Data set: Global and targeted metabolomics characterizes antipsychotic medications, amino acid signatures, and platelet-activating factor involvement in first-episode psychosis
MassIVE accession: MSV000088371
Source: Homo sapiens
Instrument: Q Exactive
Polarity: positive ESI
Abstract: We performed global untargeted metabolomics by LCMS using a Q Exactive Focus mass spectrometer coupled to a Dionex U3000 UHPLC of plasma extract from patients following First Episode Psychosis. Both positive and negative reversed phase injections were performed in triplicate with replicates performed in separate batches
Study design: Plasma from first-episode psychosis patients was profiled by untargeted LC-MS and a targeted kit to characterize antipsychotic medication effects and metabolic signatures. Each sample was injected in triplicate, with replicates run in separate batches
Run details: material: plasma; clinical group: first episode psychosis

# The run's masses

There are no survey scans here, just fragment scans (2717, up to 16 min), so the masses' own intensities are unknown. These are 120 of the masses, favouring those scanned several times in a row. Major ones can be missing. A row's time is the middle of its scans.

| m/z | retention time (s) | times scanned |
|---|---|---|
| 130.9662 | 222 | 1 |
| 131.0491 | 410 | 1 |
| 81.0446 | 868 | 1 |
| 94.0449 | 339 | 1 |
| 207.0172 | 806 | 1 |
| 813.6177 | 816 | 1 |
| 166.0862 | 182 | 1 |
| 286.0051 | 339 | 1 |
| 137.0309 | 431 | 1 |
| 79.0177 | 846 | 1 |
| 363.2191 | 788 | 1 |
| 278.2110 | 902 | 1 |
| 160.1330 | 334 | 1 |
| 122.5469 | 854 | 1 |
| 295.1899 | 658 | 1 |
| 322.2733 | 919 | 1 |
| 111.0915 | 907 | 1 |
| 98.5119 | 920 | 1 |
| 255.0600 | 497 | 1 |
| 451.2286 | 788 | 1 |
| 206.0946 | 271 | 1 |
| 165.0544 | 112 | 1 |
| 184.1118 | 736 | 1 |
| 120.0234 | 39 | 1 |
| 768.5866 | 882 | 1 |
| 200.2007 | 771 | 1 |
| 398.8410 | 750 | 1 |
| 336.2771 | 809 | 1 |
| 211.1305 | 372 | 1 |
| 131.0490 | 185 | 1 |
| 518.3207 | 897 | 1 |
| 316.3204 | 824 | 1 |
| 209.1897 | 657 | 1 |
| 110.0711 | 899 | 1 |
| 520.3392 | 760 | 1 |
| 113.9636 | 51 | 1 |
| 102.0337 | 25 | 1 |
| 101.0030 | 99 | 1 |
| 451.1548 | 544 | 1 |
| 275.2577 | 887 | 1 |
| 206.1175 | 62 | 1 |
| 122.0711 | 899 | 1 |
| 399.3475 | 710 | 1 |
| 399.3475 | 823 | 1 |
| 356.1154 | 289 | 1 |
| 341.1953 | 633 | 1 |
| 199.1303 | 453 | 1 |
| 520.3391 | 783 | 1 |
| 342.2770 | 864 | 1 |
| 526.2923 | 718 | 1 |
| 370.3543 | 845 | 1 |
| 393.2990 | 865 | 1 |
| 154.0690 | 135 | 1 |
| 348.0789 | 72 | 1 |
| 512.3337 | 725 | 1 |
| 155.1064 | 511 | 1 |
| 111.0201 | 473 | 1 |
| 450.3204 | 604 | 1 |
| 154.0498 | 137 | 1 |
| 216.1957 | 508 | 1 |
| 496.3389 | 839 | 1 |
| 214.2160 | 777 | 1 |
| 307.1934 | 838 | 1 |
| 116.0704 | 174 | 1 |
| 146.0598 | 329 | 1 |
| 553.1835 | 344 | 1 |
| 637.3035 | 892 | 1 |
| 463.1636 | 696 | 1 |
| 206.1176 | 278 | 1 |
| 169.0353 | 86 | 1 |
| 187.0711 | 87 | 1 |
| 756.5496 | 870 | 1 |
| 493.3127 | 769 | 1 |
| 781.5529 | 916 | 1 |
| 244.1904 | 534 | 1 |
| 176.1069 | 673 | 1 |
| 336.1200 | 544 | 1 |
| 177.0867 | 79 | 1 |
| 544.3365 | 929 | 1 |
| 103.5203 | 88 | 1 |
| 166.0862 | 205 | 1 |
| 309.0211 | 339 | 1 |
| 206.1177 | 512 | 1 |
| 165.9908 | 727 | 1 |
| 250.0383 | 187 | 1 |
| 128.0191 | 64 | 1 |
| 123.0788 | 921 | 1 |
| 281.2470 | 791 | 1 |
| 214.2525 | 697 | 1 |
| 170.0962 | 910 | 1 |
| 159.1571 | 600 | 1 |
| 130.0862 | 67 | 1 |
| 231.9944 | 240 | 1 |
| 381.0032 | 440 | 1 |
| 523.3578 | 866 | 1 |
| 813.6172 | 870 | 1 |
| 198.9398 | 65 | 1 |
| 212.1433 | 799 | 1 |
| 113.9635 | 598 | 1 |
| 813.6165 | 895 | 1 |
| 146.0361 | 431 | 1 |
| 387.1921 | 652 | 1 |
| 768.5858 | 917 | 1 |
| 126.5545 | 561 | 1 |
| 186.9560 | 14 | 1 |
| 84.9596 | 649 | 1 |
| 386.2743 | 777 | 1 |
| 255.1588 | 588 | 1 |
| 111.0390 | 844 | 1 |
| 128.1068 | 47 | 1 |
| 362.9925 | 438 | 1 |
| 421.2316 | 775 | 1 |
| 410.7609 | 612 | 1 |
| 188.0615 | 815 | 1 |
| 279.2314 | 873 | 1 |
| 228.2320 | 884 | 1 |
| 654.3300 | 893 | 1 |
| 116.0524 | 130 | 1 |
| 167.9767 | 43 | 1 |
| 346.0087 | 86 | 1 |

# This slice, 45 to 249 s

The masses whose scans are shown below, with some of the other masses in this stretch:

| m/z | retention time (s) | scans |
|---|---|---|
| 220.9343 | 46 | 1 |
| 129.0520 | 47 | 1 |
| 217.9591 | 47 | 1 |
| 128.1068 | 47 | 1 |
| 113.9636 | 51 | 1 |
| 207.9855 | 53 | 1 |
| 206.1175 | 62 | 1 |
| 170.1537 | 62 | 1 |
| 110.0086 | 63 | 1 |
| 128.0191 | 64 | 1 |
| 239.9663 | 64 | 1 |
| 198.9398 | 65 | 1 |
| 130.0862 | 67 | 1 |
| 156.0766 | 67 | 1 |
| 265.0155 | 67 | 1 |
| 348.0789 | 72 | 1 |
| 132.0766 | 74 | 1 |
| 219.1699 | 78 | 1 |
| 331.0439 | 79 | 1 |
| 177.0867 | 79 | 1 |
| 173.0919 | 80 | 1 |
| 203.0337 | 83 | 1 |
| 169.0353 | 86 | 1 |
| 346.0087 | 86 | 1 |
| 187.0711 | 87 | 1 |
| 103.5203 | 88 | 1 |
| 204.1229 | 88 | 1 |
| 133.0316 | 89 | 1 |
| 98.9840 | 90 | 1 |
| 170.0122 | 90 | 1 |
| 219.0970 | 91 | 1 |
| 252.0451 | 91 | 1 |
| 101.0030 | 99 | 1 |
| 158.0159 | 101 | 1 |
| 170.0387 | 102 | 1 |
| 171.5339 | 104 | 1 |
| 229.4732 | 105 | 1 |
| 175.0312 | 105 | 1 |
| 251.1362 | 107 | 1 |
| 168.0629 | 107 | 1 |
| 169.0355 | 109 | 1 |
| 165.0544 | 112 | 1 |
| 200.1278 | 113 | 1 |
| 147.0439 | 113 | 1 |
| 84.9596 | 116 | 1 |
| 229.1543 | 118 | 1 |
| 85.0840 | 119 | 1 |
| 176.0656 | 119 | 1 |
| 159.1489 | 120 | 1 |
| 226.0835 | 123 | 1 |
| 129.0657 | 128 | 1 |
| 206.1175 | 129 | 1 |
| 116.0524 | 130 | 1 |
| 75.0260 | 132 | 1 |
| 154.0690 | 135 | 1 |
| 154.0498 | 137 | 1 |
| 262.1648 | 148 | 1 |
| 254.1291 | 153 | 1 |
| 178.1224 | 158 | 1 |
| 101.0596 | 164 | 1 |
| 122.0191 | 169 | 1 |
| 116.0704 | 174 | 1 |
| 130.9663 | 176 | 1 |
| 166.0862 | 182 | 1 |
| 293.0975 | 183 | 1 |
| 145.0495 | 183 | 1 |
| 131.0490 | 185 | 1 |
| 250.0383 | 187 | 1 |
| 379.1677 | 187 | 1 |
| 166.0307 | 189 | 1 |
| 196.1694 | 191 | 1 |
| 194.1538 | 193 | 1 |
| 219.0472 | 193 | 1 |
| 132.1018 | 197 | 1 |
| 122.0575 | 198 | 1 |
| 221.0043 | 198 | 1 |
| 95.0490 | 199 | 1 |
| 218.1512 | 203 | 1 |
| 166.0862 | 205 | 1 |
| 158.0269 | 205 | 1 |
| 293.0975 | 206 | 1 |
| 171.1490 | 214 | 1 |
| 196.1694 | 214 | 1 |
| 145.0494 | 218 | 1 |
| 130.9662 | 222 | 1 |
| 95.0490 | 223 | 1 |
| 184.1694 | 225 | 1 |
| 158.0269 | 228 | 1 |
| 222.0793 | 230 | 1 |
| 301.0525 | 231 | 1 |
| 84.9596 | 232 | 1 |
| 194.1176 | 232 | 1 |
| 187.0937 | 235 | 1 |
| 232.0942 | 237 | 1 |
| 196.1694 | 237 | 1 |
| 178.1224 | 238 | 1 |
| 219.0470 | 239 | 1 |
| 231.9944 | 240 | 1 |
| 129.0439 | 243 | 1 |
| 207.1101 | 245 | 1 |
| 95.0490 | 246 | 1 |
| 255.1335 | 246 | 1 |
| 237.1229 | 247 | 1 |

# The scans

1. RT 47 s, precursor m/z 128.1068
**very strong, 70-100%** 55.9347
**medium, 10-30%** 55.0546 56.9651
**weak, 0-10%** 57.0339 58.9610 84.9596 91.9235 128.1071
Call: The ion is C7H14NO+. Much of the strong signal is not assigned to this ion.

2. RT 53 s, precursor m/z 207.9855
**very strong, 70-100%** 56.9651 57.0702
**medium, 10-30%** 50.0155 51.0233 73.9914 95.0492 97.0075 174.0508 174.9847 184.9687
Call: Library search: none. Formula: undetermined.

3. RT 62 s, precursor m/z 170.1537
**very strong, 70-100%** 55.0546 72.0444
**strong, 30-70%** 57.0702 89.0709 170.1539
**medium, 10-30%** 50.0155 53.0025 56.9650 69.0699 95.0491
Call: C10H20NO+; most likely C10H19NO as [M+H]+. No structure assigned.
Peak formulas, by exact mass: 50.0155 C4H2+•; 53.0025 C3HO+; 55.0546 C4H7+; 57.0702 C4H9+; 69.0699 C5H9+; 72.0444 C3H6NO+ (C7H14 lost); 170.1539 C10H20NO+ precursor

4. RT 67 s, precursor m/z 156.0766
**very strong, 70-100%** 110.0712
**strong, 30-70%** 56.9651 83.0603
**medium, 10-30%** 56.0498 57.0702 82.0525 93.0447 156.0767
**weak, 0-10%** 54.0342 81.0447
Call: [M+H]+ of C6H9N3O2, probably histidine, NC(Cc1c[nH]cn1)C(=O)O. Likely class: Carboxylic acids and derivatives.
Ranked candidates for C6H9N3O2 [M+H]+: histidine, NC(Cc1c[nH]cn1)C(=O)O, p=0.90; none of these, p=0.10
Peak formulas, by exact mass: 54.0342 C3H4N+; 56.0498 C3H6N+; 57.0702 C4H9+ (C2HN3O2 lost); 81.0447 C4H5N2+ (piece *Cc1c[nH]cn1); 83.0603 C4H7N2+ (piece *Cc1c[nH]cn1); 93.0447 C5H5N2+ (CH5NO2 lost); 110.0712 C5H8N3+ histidine immonium; 156.0767 C6H10N3O2+ precursor

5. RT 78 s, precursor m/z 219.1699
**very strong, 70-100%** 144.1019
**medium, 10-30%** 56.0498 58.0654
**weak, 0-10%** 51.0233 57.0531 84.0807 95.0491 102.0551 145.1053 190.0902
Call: Tentative composition C10H23N2O3+.
Peak formulas, by exact mass: 56.0498 C3H6N+; 58.0654 C3H8N+; 84.0807 C5H10N+; 95.0491 C6H7O+; 102.0551 C4H8NO2+; 144.1019 C7H14NO2+ (C3H9NO lost)

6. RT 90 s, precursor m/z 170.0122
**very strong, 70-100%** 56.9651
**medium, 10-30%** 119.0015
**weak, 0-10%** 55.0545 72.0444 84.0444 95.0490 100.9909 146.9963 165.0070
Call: Probably not a sample metabolite as such: calcium adduct ion, CaC5H8NO3+.

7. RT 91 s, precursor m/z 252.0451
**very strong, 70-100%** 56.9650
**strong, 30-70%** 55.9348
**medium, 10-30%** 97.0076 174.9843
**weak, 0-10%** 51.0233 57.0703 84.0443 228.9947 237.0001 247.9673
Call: Reads as inorganic or metal-containing ion.

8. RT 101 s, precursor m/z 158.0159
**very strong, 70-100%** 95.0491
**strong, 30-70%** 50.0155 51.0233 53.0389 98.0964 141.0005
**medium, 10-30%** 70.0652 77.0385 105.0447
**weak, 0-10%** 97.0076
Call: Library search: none. Formula: undetermined.

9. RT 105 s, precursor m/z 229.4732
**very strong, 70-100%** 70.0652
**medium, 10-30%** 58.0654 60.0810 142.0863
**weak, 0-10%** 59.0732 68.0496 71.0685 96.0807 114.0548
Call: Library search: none. Formula: undetermined.

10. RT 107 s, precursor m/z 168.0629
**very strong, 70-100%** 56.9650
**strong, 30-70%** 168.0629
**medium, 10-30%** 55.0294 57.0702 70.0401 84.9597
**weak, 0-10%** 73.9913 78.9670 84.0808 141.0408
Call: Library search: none. Formula: undetermined. By mass alone: 84.0808 C5H10N+, 57.0702 C4H9+.

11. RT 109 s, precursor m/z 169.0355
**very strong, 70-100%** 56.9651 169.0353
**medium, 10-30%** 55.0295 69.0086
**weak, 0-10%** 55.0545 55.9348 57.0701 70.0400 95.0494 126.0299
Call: The ion is C5H5N4O3+.

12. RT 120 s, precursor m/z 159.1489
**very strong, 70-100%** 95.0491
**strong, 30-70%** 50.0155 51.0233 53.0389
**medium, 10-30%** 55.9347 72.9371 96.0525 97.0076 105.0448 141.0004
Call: Tentative composition C8H19N2O+. Much of the strong signal is not assigned to this ion.

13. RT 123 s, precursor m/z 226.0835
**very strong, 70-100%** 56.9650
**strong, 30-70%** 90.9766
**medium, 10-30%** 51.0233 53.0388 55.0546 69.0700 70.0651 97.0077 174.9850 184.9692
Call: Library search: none. Formula: undetermined. By mass alone: 70.0651 C4H8N+, 69.0700 C5H9+, 55.0546 C4H7+, 53.0388 C4H5+, 51.0233 C4H3+. Possible markers: 70.0651 (proline immonium).

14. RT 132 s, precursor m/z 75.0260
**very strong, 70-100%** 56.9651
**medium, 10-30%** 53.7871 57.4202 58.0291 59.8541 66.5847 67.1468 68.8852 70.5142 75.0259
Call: Tentative composition C3H7S+.

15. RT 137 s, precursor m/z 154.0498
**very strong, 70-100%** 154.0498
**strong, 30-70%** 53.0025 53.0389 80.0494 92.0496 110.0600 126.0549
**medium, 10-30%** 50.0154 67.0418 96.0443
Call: C7H8NO3+; most likely C7H7NO3 as [M+H]+. No structure assigned.
Peak formulas, by exact mass: 50.0154 C4H2+•; 53.0025 C3HO+; 53.0389 C4H5+; 80.0494 C5H6N+ (C2H2O3 lost); 92.0496 C6H6N+ (CH2O3 lost); 96.0443 C5H6NO+ (C2H2O2 lost); 110.0600 C6H8NO+ (CO2 lost); 126.0549 C6H8NO2+ (CO lost); 154.0498 C7H8NO3+ precursor

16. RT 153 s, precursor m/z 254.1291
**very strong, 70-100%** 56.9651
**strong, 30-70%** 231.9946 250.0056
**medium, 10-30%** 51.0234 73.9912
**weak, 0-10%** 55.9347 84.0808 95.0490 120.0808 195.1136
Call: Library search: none. Formula: undetermined. By mass alone: 84.0808 C5H10N+, 51.0234 C4H3+.

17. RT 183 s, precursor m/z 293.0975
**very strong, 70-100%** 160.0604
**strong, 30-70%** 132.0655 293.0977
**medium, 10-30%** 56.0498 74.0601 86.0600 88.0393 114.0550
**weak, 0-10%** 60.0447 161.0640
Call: [M+H]+, C10H16N2O8, O=C(O)CN(CCN(CC(=O)O)CC(=O)O)CC(=O)O, EDTA [level 2].
Peak formulas, by exact mass: 56.0498 C3H6N+; 60.0447 C2H6NO+; 74.0601 C3H8NO+; 86.0600 C4H8NO+; 88.0393 C3H6NO2+; 114.0550 C5H8NO2+; 132.0655 C5H10NO3+; 160.0604 C6H10NO4+ (piece *CCN(CC(=O)O)CC(=O)O); 293.0977 C10H17N2O8+ precursor

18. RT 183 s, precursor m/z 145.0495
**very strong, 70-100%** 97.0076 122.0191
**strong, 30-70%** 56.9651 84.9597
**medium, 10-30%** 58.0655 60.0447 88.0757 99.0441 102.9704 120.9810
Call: Tentative composition C6H9O4+. This spectrum alone may not be enough to confirm it. Much of the strong signal is not assigned to this ion.

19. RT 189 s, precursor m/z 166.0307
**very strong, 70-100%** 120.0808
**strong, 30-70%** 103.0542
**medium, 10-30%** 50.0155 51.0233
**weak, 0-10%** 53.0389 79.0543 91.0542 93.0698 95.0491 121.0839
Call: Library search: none. Formula: undetermined. By mass alone: 103.0542 C8H7+, 91.0542 C7H7+, 79.0543 C6H7+, 51.0233 C4H3+.

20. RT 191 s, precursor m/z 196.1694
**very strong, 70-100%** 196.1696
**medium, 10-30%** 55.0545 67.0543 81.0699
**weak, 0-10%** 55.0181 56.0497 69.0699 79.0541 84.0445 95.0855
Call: C12H22NO+; most likely C12H21NO as [M+H]+. No structure assigned.
Ranked candidates for C12H21NO [M+H]+: 5-[(E)-oct-1-enyl]pyrrolidin-2-one, CCCCCCC=CC1CCC(=O)N1, p=0.16; none of these, p=0.84
Peak formulas, by exact mass: 55.0181 C3H3O+; 55.0545 C4H7+; 56.0497 C3H6N+; 67.0543 C5H7+; 69.0699 C5H9+; 79.0541 C6H7+; 81.0699 C6H9+; 84.0445 C4H6NO+; 95.0855 C7H11+; 196.1696 C12H22NO+ precursor

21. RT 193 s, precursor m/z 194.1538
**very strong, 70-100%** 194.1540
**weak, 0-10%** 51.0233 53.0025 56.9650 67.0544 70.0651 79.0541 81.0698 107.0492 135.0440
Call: Tentative composition C12H20NO+.
Peak formulas, by exact mass: 51.0233 C4H3+; 53.0025 C3HO+; 67.0544 C5H7+; 70.0651 C4H8N+; 79.0541 C6H7+; 81.0698 C6H9+; 107.0492 C7H7O+ (C5H13N lost); 194.1540 C12H20NO+ precursor

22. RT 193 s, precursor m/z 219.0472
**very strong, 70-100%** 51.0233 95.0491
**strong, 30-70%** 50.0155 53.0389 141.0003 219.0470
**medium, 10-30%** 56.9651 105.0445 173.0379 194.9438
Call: Diphenylsulfone, O=S(=O)(c1ccccc1)c1ccccc1; C12H10O2S, [M+H]+. No standard was run.
Ranked candidates for C12H10O2S [M+H]+: Diphenylsulfone, O=S(=O)(c1ccccc1)c1ccccc1, p=0.92; none of these, p=0.08
Peak formulas, by exact mass: 50.0155 C4H2+•; 51.0233 C4H3+; 53.0389 C4H5+; 95.0491 C6H7O+; 141.0003 C6H5O2S+ (piece *S(=O)(=O)c1ccccc1); 219.0470 C12H11O2S+ precursor

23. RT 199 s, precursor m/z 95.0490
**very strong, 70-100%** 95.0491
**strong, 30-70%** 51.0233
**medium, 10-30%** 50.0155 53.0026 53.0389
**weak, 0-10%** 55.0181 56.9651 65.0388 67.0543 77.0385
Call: The ion is C6H7O+. Likely class: Phenols.
Peak formulas, by exact mass: 50.0155 C4H2+•; 51.0233 C4H3+ (C2H4O lost); 53.0026 C3HO+ (C3H6 lost); 53.0389 C4H5+ (C2H2O lost); 65.0388 C5H5+ (CH2O lost); 67.0543 C5H7+ (CO lost); 77.0385 C6H5+ (H2O lost); 95.0491 C6H7O+ precursor

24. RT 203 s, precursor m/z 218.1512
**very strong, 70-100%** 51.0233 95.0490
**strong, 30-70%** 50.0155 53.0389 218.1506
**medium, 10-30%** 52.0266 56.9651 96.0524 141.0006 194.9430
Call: The ion is C12H21NNaO+. This ion alone may not settle the call.
Peak formulas, by exact mass: 50.0155 C4H2+•; 51.0233 C4H3+; 53.0389 C4H5+; 95.0490 C6H7O+; 218.1506 C12H21NNaO+ precursor

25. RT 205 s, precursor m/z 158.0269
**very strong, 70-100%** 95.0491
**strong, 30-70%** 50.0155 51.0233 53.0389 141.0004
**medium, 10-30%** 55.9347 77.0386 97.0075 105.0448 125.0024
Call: C6H7NO2S, [M+H]+: Benzenesulfonamide or an isomer (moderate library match). OS(=N)(=O)c1ccccc1.
Peak formulas, by exact mass: 50.0155 C4H2+•; 51.0233 C4H3+; 53.0389 C4H5+; 77.0386 C6H5+ (H3NO2S lost); 95.0491 C6H7O+ (HNOS lost)

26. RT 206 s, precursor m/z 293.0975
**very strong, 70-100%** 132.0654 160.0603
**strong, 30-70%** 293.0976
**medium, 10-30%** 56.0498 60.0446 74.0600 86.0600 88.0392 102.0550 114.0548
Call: Level 2: EDTA | C10H16N2O8 | [M+H]+ | O=C(O)CN(CCN(CC(=O)O)CC(=O)O)CC(=O)O.
Peak formulas, by exact mass: 56.0498 C3H6N+; 60.0446 C2H6NO+; 74.0600 C3H8NO+; 86.0600 C4H8NO+; 88.0392 C3H6NO2+; 102.0550 C4H8NO2+; 114.0548 C5H8NO2+; 132.0654 C5H10NO3+; 160.0603 C6H10NO4+ (piece *CCN(CC(=O)O)CC(=O)O); 293.0976 C10H17N2O8+ precursor

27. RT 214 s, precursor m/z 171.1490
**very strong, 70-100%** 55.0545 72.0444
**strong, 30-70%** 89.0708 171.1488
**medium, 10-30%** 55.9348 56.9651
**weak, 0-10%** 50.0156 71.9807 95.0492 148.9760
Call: C9H19N2O+; most likely C9H18N2O as [M+H]+. No structure assigned.
Ranked candidates for C9H18N2O [M+H]+: 3-Cyclohexyl-1,1-dimethylurea, CN(C)C(=O)NC1CCCCC1, p=0.29; N,N,4,4,6-pentamethyl-5,6-dihydro-1,3-oxazin-2-amine, CC1CC(C)(C)N=C(N(C)C)O1, p=0.03; none of these, p=0.68
Peak formulas, by exact mass: 55.0545 C4H7+; 72.0444 C3H6NO+ (C6H13N lost); 89.0708 C3H9N2O+ (C6H10 lost); 171.1488 C9H19N2O+ precursor

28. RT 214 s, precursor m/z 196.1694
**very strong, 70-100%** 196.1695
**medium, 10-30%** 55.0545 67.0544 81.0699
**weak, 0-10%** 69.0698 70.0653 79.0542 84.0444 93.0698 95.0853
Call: C12H22NO+; most likely C12H21NO as [M+H]+. No structure assigned.
Ranked candidates for C12H21NO [M+H]+: 5-[(E)-oct-1-enyl]pyrrolidin-2-one, CCCCCCC=CC1CCC(=O)N1, p=0.16; none of these, p=0.84
Peak formulas, by exact mass: 55.0545 C4H7+; 67.0544 C5H7+; 69.0698 C5H9+; 70.0653 C4H8N+; 79.0542 C6H7+; 81.0699 C6H9+; 84.0444 C4H6NO+; 93.0698 C7H9+; 95.0853 C7H11+; 196.1695 C12H22NO+ precursor

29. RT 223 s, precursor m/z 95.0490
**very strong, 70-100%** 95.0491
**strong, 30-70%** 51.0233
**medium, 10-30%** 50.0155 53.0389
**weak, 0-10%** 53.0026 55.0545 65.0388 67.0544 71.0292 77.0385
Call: The ion is C6H7O+. Likely class: Phenols.
Peak formulas, by exact mass: 50.0155 C4H2+•; 51.0233 C4H3+ (C2H4O lost); 53.0026 C3HO+ (C3H6 lost); 53.0389 C4H5+ (C2H2O lost); 65.0388 C5H5+ (CH2O lost); 67.0544 C5H7+ (CO lost); 77.0385 C6H5+ (H2O lost); 95.0491 C6H7O+ precursor

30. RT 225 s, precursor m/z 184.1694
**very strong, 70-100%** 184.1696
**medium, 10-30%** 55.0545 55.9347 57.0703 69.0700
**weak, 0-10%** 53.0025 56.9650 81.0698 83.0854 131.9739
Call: The ion is C11H22NO+.
Peak formulas, by exact mass: 53.0025 C3HO+; 55.0545 C4H7+; 57.0703 C4H9+; 69.0700 C5H9+; 81.0698 C6H9+; 83.0854 C6H11+; 184.1696 C11H22NO+ precursor

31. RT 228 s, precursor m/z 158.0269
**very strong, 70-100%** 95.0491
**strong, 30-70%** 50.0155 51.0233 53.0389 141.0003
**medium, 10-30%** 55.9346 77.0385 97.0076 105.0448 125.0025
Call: Formula C6H7NO2S, ion [M+H]+. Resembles Benzenesulfonamide (N=S(=O)(O)c1ccccc1) but not peak for peak; possibly an isomer.
Peak formulas, by exact mass: 50.0155 C4H2+•; 51.0233 C4H3+; 53.0389 C4H5+; 77.0385 C6H5+ (H3NO2S lost); 95.0491 C6H7O+ (HNOS lost)

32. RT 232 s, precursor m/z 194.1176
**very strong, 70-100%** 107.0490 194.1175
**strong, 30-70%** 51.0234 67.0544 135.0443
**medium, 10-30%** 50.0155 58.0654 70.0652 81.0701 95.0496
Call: The ion is C11H16NO2+.
Peak formulas, by exact mass: 50.0155 C4H2+•; 51.0234 C4H3+; 58.0654 C3H8N+; 67.0544 C5H7+; 70.0652 C4H8N+; 81.0701 C6H9+; 95.0496 C6H7O+ (C5H9NO lost); 107.0490 C7H7O+ (C4H9NO lost); 135.0443 C8H7O2+ (C3H9N lost); 194.1175 C11H16NO2+ precursor

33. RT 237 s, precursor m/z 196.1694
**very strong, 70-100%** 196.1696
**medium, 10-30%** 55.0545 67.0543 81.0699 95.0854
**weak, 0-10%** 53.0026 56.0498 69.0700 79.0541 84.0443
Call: C12H22NO+; most likely C12H21NO as [M+H]+. No structure assigned.
Ranked candidates for C12H21NO [M+H]+: 5-[(E)-oct-1-enyl]pyrrolidin-2-one, CCCCCCC=CC1CCC(=O)N1, p=0.16; none of these, p=0.84
Peak formulas, by exact mass: 53.0026 C3HO+; 55.0545 C4H7+; 56.0498 C3H6N+; 67.0543 C5H7+; 69.0700 C5H9+; 79.0541 C6H7+; 81.0699 C6H9+; 84.0443 C4H6NO+; 95.0854 C7H11+; 196.1696 C12H22NO+ precursor

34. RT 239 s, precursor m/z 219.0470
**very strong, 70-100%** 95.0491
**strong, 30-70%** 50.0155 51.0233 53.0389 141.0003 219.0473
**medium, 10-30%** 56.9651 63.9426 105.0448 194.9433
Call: Diphenylsulfone, O=S(=O)(c1ccccc1)c1ccccc1; C12H10O2S, [M+H]+. No standard was run.
Ranked candidates for C12H10O2S [M+H]+: Diphenylsulfone, O=S(=O)(c1ccccc1)c1ccccc1, p=0.93; none of these, p=0.07
Peak formulas, by exact mass: 50.0155 C4H2+•; 51.0233 C4H3+; 53.0389 C4H5+; 95.0491 C6H7O+; 141.0003 C6H5O2S+ (piece *S(=O)(=O)c1ccccc1); 219.0473 C12H11O2S+ precursor

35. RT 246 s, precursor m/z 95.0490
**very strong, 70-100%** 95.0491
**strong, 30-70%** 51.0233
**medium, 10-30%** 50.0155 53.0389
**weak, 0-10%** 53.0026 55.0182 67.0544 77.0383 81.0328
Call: The ion is C6H7O+.
Peak formulas, by exact mass: 50.0155 C4H2+•; 51.0233 C4H3+ (C2H4O lost); 53.0026 C3HO+ (C3H6 lost); 53.0389 C4H5+ (C2H2O lost); 55.0182 C3H3O+ (C3H4 lost); 67.0544 C5H7+ (CO lost); 77.0383 C6H5+ (H2O lost); 81.0328 C5H5O+ (CH2 lost); 95.0491 C6H7O+ precursor

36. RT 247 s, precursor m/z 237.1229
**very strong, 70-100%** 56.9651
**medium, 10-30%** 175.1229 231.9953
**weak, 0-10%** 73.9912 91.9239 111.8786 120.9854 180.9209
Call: Tentative composition C12H17N2O3+. This ion alone may not settle the call. Much of the strong signal is not assigned to this ion.

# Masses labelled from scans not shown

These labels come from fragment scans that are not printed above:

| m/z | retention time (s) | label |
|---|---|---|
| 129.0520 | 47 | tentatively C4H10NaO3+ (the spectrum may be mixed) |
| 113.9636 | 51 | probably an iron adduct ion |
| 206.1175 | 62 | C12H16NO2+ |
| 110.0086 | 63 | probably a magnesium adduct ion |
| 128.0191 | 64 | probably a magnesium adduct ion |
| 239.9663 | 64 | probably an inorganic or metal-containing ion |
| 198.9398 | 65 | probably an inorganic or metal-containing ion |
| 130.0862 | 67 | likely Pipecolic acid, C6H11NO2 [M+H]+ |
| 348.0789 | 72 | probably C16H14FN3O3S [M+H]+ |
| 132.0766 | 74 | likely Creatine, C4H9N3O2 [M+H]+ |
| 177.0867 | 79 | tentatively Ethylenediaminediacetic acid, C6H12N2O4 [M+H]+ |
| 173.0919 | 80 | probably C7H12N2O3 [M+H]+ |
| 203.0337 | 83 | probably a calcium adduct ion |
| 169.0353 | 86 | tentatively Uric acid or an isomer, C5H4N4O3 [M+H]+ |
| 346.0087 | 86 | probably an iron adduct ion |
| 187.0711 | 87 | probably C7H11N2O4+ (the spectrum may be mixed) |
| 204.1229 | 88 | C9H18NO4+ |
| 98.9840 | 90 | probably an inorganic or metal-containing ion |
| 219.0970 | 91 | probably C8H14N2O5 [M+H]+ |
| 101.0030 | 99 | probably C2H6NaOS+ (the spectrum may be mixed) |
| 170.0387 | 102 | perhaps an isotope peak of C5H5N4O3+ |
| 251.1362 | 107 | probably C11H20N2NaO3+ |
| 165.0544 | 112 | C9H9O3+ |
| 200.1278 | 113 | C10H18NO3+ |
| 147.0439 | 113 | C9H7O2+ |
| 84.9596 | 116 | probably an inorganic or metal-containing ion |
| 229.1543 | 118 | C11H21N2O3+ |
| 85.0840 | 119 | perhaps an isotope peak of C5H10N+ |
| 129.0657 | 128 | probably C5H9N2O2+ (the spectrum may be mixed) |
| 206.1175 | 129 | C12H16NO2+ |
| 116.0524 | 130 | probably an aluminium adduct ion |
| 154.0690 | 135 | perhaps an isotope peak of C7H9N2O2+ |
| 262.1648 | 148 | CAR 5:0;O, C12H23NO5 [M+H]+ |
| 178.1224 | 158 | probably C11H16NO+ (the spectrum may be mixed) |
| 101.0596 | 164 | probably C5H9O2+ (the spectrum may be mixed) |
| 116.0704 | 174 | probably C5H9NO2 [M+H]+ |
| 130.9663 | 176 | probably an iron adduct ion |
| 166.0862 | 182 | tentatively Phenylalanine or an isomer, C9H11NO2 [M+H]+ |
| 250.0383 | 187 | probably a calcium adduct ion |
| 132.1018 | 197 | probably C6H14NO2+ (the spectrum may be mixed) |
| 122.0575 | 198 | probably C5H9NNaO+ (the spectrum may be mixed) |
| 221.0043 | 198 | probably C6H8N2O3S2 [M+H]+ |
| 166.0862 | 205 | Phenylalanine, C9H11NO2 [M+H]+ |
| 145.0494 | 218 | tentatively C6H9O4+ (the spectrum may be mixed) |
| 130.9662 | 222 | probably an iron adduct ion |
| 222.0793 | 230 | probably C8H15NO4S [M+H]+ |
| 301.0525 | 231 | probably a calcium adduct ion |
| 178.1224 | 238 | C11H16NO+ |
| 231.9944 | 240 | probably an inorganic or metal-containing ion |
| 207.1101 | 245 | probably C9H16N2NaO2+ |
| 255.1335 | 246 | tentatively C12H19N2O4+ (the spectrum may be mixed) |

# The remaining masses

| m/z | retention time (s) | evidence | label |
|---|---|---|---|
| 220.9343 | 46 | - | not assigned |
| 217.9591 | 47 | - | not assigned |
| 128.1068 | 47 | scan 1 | probably C7H14NO+ (the spectrum may be mixed) |
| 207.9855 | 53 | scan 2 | not assigned |
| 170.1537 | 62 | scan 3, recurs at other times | probably C10H19NO [M+H]+ (perhaps background, or a peak's tail) |
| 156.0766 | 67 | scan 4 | likely histidine, C6H9N3O2 [M+H]+ |
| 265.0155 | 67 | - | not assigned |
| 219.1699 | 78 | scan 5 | tentatively C10H23N2O3+ |
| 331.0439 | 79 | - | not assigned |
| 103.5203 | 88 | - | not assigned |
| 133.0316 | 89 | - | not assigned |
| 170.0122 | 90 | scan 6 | probably a calcium adduct ion |
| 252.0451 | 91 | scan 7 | probably an inorganic or metal-containing ion |
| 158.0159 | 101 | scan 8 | not assigned |
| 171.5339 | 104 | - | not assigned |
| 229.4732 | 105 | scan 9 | not assigned |
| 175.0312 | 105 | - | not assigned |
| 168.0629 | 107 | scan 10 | not assigned |
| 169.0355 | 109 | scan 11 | probably C5H5N4O3+ |
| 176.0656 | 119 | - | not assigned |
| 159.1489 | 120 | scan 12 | tentatively C8H19N2O+ (the spectrum may be mixed) |
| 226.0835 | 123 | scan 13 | not assigned |
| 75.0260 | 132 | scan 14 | tentatively C3H7S+ |
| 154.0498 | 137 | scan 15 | probably C7H7NO3 [M+H]+ |
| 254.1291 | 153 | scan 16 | not assigned |
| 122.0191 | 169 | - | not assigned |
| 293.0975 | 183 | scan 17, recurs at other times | putatively EDTA, C10H16N2O8 [M+H]+, usually a lab contaminant (perhaps background, or a peak's tail) |
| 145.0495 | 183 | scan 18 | tentatively C6H9O4+ (the spectrum may be mixed) |
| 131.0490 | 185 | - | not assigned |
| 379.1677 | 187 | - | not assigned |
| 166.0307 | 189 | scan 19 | not assigned |
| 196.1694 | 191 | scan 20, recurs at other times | probably C12H21NO [M+H]+ (perhaps background, or a peak's tail) |
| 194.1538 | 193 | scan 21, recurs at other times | tentatively C12H20NO+ (perhaps background, or a peak's tail) |
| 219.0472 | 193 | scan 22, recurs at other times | Diphenylsulfone, C12H10O2S [M+H]+, usually a lab contaminant (perhaps background, or a peak's tail) |
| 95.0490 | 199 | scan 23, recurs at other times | C6H7O+ (perhaps background, or a peak's tail) |
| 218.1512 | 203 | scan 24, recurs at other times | probably C12H21NNaO+ (perhaps background, or a peak's tail) |
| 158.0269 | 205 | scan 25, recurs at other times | tentatively Benzenesulfonamide or an isomer, C6H7NO2S [M+H]+ (perhaps background, or a peak's tail) |
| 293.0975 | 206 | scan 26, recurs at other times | putatively EDTA, C10H16N2O8 [M+H]+, usually a lab contaminant (perhaps background, or a peak's tail) |
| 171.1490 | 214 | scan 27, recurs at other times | probably C9H18N2O [M+H]+ (perhaps background, or a peak's tail) |
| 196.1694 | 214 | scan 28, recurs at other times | probably C12H21NO [M+H]+ (perhaps background, or a peak's tail) |
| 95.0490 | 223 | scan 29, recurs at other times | C6H7O+ (perhaps background, or a peak's tail) |
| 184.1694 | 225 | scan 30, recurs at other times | C11H22NO+ (perhaps background, or a peak's tail) |
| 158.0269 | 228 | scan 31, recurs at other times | tentatively Benzenesulfonamide or an isomer, C6H7NO2S [M+H]+ (perhaps background, or a peak's tail) |
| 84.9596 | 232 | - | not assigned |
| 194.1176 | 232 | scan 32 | C11H16NO2+ |
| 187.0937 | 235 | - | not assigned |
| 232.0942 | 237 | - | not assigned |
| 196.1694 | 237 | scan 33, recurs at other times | probably C12H21NO [M+H]+ (perhaps background, or a peak's tail) |
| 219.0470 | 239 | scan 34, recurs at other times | Diphenylsulfone, C12H10O2S [M+H]+, usually a lab contaminant (perhaps background, or a peak's tail) |
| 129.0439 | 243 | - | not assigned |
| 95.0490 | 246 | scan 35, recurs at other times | C6H7O+ (perhaps background, or a peak's tail) |
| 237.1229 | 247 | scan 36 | tentatively C12H17N2O3+ (the spectrum may be mixed) |